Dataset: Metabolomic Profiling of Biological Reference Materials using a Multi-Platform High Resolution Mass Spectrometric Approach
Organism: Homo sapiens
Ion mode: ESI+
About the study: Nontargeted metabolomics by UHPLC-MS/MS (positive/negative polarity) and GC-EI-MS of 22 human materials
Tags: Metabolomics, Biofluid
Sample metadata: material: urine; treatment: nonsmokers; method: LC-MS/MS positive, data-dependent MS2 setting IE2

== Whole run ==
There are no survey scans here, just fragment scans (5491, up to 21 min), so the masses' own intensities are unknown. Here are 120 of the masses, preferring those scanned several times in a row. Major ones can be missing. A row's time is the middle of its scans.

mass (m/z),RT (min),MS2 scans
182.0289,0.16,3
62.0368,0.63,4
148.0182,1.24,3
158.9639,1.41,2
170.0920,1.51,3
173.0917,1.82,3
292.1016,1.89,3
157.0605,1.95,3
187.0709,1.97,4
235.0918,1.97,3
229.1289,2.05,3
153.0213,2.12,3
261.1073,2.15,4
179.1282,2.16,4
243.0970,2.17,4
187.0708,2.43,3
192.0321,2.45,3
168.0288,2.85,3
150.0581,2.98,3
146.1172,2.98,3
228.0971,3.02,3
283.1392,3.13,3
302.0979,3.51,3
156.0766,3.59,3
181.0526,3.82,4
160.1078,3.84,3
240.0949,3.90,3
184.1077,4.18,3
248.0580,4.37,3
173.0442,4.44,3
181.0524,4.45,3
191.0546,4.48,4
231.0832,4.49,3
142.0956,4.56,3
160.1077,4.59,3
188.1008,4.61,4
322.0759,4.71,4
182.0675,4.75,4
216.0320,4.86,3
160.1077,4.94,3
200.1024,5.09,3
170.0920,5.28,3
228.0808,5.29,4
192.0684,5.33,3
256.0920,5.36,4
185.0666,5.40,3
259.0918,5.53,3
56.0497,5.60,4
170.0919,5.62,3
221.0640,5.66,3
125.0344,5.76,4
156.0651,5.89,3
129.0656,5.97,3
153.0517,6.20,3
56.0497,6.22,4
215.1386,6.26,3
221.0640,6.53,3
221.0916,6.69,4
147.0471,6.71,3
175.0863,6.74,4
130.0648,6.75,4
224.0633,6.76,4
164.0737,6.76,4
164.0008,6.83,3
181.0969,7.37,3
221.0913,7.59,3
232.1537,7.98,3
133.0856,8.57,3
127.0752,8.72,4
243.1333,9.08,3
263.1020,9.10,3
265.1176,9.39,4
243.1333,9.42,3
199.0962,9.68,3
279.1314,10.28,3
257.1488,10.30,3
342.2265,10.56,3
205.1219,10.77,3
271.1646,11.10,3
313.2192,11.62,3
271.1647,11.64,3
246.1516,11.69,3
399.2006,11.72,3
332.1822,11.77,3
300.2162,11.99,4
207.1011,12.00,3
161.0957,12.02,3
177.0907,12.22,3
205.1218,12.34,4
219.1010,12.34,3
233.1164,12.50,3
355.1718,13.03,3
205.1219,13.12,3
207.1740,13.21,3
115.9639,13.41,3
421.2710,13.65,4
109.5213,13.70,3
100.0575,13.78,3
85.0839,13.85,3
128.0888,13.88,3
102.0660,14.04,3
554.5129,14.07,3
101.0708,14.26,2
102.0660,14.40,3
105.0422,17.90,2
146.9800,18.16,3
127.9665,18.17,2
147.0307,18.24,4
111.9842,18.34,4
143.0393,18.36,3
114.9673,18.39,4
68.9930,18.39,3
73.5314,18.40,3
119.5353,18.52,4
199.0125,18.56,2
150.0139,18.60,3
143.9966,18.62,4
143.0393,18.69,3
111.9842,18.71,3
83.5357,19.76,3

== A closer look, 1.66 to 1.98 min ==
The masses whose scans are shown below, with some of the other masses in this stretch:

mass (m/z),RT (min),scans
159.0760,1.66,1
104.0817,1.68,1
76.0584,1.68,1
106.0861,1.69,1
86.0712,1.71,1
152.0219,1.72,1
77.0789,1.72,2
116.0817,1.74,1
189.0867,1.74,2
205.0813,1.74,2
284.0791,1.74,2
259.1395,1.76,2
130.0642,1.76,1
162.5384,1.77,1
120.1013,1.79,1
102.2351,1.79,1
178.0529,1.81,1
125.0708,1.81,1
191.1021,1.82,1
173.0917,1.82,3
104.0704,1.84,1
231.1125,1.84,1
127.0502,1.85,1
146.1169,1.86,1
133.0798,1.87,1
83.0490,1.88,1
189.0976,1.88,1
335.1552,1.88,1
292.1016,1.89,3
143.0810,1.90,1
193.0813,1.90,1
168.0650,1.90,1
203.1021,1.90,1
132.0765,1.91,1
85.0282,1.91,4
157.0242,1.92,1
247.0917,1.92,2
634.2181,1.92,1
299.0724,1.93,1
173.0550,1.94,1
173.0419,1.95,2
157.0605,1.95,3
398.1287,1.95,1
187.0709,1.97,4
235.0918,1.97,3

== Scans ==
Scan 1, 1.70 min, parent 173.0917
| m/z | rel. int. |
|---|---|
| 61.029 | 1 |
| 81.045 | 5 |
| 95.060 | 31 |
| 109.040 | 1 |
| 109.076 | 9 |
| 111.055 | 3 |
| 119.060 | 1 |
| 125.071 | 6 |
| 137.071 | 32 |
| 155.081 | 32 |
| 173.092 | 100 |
[M+H]+ of C7H12N2O3; best candidate, uncertain: 4-(1H-imidazol-5-yl)butane-1,2,3-triol, OCC(O)C(O)Cc1cnc[nH]1. Estimated probability 0.64.
Chance of each structure for C7H12N2O3 [M+H]+: 4-(1H-imidazol-5-yl)butane-1,2,3-triol, OCC(O)C(O)Cc1cnc[nH]1, p=64% | not listed, p=36%
Fragment ions: 81.045 C4H5N2+ loss of C3H8O3 | 95.060 C5H7N2+ loss of C2H6O3 | 109.076 C6H9N2+ loss of CH2O2 + H2O | 111.055 C5H7N2O+ loss of C2H6O2 | 125.071 C6H9N2O+ loss of CH4O2 | 137.071 C7H9N2O+ loss of 2 H2O | 155.081 C7H11N2O2+ loss of H2O | 173.092 precursor

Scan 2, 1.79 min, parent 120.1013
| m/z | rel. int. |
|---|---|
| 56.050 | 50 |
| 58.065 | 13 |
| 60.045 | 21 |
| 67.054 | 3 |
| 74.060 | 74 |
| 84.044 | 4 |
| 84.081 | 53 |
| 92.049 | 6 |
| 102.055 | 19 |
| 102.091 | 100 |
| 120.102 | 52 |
Ion C5H14NO2+, likely [M+H]+ of C5H13NO2; structure open. Estimated probability 0.95.
Chance of each structure for C5H13NO2 [M+H]+: 3-(ethylamino)propane-1,2-diol, CCNCC(O)CO, p=15% | not listed, p=85%
Fragment ions: 56.050 C3H6N+ | 58.065 C3H8N+ loss of C2H6O2 | 60.045 C2H6NO+ loss of C3H8O | 74.060 C3H8NO+ loss of C2H6O | 84.081 C5H10N+ loss of 2 H2O | 102.091 C5H12NO+ loss of H2O | 120.102 precursor

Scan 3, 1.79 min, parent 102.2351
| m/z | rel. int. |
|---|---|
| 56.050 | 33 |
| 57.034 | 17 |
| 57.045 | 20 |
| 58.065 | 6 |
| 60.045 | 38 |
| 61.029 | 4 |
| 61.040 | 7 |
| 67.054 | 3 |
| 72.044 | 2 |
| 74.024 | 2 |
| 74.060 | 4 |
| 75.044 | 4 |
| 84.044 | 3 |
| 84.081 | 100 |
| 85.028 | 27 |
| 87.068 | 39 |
No confident match or formula.

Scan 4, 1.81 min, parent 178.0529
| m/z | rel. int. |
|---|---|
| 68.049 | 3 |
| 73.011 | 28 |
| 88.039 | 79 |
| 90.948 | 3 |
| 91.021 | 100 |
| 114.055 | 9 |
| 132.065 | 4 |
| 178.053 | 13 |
Ion C6H12NO3S+, likely [M+H]+ of C6H11NO3S; structure open. Estimated probability 0.96. Class: Carboxylic acids and derivatives.
Chance of each structure for C6H11NO3S [M+H]+: S-(1-Propenyl)-cysteine sulfoxide, CC=C[S+]([O-])CC(N)C(=O)O, p=47% | 5-methyl-1-oxo-1,4-thiazinane-2-carboxylic acid, CC1C[S+]([O-])C(C(=O)O)CN1, p=11% | 5-methyl-1-oxido-1,4-thiazinan-1-ium-3-carboxylic acid, CC1C[S+]([O-])CC(C(=O)O)N1, p=6% | not listed, p=36%
Fragment ions: 73.011 C3H5S+ | 88.039 C3H6NO2+ loss of C3H6OS | 91.021 C3H7OS+ loss of C3H5NO2 | 114.055 C5H8NO2+ loss of CH4OS | 178.053 precursor

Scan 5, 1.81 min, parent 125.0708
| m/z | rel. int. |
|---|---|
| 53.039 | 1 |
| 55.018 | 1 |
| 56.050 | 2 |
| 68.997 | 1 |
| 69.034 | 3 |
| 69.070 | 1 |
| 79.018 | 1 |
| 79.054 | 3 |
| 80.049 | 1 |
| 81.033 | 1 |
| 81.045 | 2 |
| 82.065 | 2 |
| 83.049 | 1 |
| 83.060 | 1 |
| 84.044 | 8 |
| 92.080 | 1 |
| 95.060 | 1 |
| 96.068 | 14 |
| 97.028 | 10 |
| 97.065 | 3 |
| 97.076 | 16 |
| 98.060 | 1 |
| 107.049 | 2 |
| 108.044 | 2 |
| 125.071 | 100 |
Ion formula C6H9N2O+; adduct and structure open. Estimated probability 1.00.
Fragment ions: 55.018 C3H3O+ loss of C3H6N2 | 56.050 C3H6N+ loss of C3H3NO | 69.034 C4H5O+ loss of C2H4N2 | 69.070 C5H9+ loss of CN2O | 79.018 C5H3O+ loss of CH6N2 | 80.049 C5H6N+ loss of CH3NO | 81.045 C4H5N2+ loss of C2H4O | 82.065 C5H8N+ loss of HNCO | 83.049 C5H7O+ loss of CH2N2 | 83.060 C4H7N2+ loss of C2H2O | 84.044 C4H6NO+ loss of C2H3N | 95.060 C5H7N2+ loss of CH2O | 97.076 C5H9N2+ loss of CO | 98.060 C5H8NO+ loss of HCN | 108.044 C6H6NO+ loss of NH3 | 125.071 precursor

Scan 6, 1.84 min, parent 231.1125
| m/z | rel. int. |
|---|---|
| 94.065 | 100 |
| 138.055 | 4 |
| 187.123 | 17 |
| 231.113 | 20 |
Ion formula C13H15N2O2+; adduct and structure open. Estimated probability 0.99.
Fragment ions: 94.065 C6H8N+ | 138.055 C7H8NO2+ loss of C6H7N | 187.123 C12H15N2+ loss of CO2 | 231.113 precursor

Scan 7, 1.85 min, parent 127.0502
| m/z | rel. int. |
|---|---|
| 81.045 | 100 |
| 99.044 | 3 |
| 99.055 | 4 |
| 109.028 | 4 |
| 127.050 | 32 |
Ion C5H7N2O2+, likely [M+H]+ of C5H6N2O2; structure open. Estimated probability 1.00.
Chance of each structure for C5H6N2O2 [M+H]+: 4-imidazoleacetic acid, O=C(O)Cc1cnc[nH]1, p=38% | 4,5-dihydropyrimidine-4-carboxylic acid, O=C(O)C1CC=NC=N1, p=7% | not listed, p=55%
Fragment ions: 81.045 C4H5N2+ loss of CH2O2 | 127.050 precursor

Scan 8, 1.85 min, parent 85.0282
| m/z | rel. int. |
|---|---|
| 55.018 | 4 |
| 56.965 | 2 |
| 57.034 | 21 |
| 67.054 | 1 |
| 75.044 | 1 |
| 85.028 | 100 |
Ion formula C4H5O2+; adduct and structure open. Estimated probability 0.99.
Fragment ions: 55.018 C3H3O+ loss of CH2O | 57.034 C3H5O+ loss of CO | 85.028 precursor

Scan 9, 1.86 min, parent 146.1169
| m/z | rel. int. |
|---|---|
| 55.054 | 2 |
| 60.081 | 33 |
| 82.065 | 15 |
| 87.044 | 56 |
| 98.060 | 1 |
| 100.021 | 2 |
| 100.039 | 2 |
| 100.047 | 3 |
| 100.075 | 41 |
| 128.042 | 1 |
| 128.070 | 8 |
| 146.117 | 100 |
Ion formula C7H16NO2+; adduct and structure open. Estimated probability 1.00.
Chance of each structure for C7H16NO2 [M]+: Acetylcholine, CC(=O)OCC[N+](C)(C)C, p=41% | Deoxycarnitine, C[N+](C)(C)CCCC(=O)O, p=13% | not listed, p=46%
Fragment ions: 60.081 C3H10N+ loss of C4H6O2 | 82.065 C5H8N+ | 87.044 C4H7O2+ loss of C3H9N | 100.075 C5H10NO+ loss of C2H6O | 146.117 precursor

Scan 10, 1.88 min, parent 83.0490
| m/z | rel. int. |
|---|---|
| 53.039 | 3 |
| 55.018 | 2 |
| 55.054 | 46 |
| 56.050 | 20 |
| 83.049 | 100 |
Ion formula C5H7O+; adduct and structure open. May be an in-source fragment. Estimated probability 1.00.
Fragment ions: 53.039 C4H5+ loss of CH2O | 55.018 C3H3O+ loss of C2H4 | 55.054 C4H7+ loss of CO | 83.049 precursor

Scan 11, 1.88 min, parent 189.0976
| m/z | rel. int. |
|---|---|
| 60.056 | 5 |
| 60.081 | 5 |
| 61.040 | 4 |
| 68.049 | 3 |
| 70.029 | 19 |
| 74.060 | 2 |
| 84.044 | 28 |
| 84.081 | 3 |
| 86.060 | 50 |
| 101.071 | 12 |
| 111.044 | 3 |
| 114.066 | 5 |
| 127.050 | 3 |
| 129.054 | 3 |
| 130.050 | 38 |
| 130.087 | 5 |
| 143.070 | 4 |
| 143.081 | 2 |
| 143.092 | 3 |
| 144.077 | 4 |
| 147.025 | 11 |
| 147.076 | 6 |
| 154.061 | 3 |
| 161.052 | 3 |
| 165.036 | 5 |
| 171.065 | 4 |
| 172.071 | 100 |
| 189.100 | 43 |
Ion formula C6H13N4O3+; adduct and structure open. Estimated probability 1.00. Class: Carboxylic acids and derivatives.
Fragment ions: 60.081 C3H10N+ | 70.029 C3H4NO+ | 84.044 C4H6NO+ | 86.060 C4H8NO+ | 101.071 C4H9N2O+ loss of C2H4N2O2 | 114.066 C4H8N3O+ loss of C2H5NO2 | 130.050 C5H8NO3+ loss of CH5N3 | 147.076 C5H11N2O3+ loss of CH2N2 | 172.071 C6H10N3O3+ loss of NH3

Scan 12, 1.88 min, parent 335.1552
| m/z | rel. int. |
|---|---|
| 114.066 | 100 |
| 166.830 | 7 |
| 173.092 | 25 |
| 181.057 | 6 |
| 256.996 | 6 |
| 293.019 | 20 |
Candidate ion formulas, none certain: C12H23N4O7+, score 0.21. Fragments with one fitting formula: 173.092 C7H13N2O3+, 114.066 C4H8N3O+.

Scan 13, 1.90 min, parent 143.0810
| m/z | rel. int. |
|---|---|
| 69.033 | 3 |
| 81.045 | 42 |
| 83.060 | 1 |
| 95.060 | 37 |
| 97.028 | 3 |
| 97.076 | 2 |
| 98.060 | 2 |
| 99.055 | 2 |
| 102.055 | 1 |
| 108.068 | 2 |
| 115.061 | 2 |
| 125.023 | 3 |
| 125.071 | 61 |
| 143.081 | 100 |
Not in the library, but it fragments like Histidinol (NC(CO)Cc1cnc[nH]1) offset by +0.9840 = +O -HN. Ion C6H11N2O2+, neutral C6H10N2O2. Reads as NH replaced by O (such as amide to acid). The link is tentative.
Fragment ions: 69.033 C4H5O+ loss of C2H6N2O | 81.045 C4H5N2+ loss of C2H6O2 | 83.060 C4H7N2+ loss of C2H4O2 | 95.060 C5H7N2+ loss of CH4O2 | 97.076 C5H9N2+ loss of CH2O2 | 98.060 C5H8NO+ loss of CH3NO | 99.055 C4H7N2O+ loss of C2H4O | 125.071 C6H9N2O+ loss of H2O | 143.081 precursor

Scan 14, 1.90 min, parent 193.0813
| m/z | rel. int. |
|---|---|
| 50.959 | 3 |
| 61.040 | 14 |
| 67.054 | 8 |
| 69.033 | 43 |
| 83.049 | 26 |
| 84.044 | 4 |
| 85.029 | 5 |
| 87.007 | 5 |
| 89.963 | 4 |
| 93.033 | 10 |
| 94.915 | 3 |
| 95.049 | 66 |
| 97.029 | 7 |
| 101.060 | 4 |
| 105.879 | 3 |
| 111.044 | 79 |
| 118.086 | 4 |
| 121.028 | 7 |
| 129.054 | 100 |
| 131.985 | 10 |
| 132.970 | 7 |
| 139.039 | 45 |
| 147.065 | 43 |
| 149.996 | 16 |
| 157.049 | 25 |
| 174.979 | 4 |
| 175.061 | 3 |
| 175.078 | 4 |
Best ion formula, uncertain: C6H13N2O5+. This scan alone may not settle the call.

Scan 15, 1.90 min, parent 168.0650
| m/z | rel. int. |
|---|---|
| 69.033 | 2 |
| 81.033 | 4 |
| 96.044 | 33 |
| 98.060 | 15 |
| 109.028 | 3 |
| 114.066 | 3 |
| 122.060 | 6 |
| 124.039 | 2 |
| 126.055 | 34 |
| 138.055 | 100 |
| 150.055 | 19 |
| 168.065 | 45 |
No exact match. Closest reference: N-acetylglucosamine, CC(=O)NC1C(O)OC(CO)C(O)C1O ([M+H-2H2O]+ 186.0761), shifted by -18.0106 (-H2O). That gives C8H10NO3+. The formula is firmer than the structure.
Fragment ions: 69.033 C4H5O+ loss of C4H5NO2 | 81.033 C5H5O+ loss of C3H5NO2 | 96.044 C5H6NO+ loss of C3H4O2 | 98.060 C5H8NO+ loss of C3H2O2 | 109.028 C6H5O2+ loss of C2H5NO | 126.055 C6H8NO2+ loss of C2H2O | 138.055 C7H8NO2+ loss of CH2O | 150.055 C8H8NO2+ loss of H2O | 168.065 precursor

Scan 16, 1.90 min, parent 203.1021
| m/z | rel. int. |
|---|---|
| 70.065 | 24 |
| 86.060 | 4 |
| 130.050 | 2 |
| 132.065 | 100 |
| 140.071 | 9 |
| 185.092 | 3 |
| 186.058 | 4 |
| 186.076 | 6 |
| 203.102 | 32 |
Tentatively H-Ala-Hyp-OH, CC(N)C(=O)N1CC(O)CC1C(=O)O or a related isomer (C8H14N2O4, [M+H]+). Estimated probability 0.70. Class: Carboxylic acids and derivatives.
Fragment ions: 70.065 C4H8N+ | 86.060 C4H8NO+ | 132.065 C5H10NO3+ loss of C3H5NO | 140.071 C7H10NO2+ loss of CH5NO2 | 186.076 C8H12NO4+ loss of NH3 | 203.102 precursor

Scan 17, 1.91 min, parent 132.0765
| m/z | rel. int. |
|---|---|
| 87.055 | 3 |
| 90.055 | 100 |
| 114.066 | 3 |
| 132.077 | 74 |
[M+H]+ of C4H9N3O2, probably Creatine, CN(CC(=O)O)C(=N)N. Estimated probability 0.85. Class: Carboxylic acids and derivatives.
Chance of each structure for C4H9N3O2 [M+H]+: Creatine, CN(CC(=O)O)C(=N)N, p=85% | not listed, p=15%
Fragment ions: 90.055 C3H8NO2+ loss of CH2N2 | 132.077 precursor

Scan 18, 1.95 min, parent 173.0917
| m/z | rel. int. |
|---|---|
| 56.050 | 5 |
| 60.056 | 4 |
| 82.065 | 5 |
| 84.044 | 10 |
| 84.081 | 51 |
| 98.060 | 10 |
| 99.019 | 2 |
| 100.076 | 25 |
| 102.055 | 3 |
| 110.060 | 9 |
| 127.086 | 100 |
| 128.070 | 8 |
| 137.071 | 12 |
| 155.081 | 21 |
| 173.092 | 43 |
Ion formula C7H13N2O3+; adduct and structure open. Estimated probability 0.99.
Fragment ions: 56.050 C3H6N+ | 82.065 C5H8N+ loss of C2H5NO3 | 84.044 C4H6NO+ loss of C3H7NO2 | 84.081 C5H10N+ loss of C2H3NO3 | 98.060 C5H8NO+ loss of C2H5NO2 | 100.076 C5H10NO+ loss of C2H3NO2 | 110.060 C6H8NO+ loss of CH5NO2 | 127.086 C6H11N2O+ loss of CH2O2 | 128.070 C6H10NO2+ loss of CH3NO | 137.071 C7H9N2O+ loss of 2 H2O | 155.081 C7H11N2O2+ loss of H2O | 173.092 precursor

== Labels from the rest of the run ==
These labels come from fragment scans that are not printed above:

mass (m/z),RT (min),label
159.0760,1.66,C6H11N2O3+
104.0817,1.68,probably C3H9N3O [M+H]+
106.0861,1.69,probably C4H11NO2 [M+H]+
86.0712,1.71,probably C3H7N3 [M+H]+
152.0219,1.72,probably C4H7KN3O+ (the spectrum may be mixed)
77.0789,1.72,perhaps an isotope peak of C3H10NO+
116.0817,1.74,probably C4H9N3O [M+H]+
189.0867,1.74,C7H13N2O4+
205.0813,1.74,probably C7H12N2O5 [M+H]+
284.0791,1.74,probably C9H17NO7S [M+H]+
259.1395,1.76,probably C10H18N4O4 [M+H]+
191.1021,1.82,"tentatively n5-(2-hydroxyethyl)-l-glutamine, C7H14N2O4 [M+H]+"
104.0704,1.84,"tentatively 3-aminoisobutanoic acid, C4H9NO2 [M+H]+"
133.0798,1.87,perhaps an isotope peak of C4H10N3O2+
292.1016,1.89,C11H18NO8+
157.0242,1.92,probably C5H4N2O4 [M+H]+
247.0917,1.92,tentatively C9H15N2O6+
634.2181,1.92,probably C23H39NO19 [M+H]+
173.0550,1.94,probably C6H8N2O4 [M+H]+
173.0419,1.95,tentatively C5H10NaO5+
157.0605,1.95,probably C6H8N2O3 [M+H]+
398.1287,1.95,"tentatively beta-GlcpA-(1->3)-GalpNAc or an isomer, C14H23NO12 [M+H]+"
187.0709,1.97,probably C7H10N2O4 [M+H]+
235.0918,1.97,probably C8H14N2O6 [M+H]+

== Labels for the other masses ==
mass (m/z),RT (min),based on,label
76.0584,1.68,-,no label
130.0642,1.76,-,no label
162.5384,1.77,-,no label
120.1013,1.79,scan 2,probably C5H13NO2 [M+H]+
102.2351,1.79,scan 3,no label
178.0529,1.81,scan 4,probably C6H11NO3S [M+H]+
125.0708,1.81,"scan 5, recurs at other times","C6H9N2O+ (perhaps background, or a peak's tail)"
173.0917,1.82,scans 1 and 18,"tentatively 4-(1H-imidazol-5-yl)butane-1,2,3-triol, C7H12N2O3 [M+H]+"
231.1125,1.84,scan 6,C13H15N2O2+
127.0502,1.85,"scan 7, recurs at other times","probably C5H6N2O2 [M+H]+ (perhaps background, or a peak's tail)"
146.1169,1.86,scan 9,C7H16NO2+
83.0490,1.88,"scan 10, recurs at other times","C5H7O+ (perhaps background, or a peak's tail)"
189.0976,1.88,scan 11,C6H13N4O3+
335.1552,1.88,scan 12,no label
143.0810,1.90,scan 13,C6H11N2O2+
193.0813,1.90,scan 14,tentatively C6H13N2O5+
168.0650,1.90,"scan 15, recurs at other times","C8H10NO3+ (perhaps background, or a peak's tail)"
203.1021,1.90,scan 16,"tentatively H-Ala-Hyp-OH or an isomer, C8H14N2O4 [M+H]+"
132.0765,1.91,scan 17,"likely Creatine, C4H9N3O2 [M+H]+"
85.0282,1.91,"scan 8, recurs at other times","C4H5O2+ (perhaps background, or a peak's tail)"
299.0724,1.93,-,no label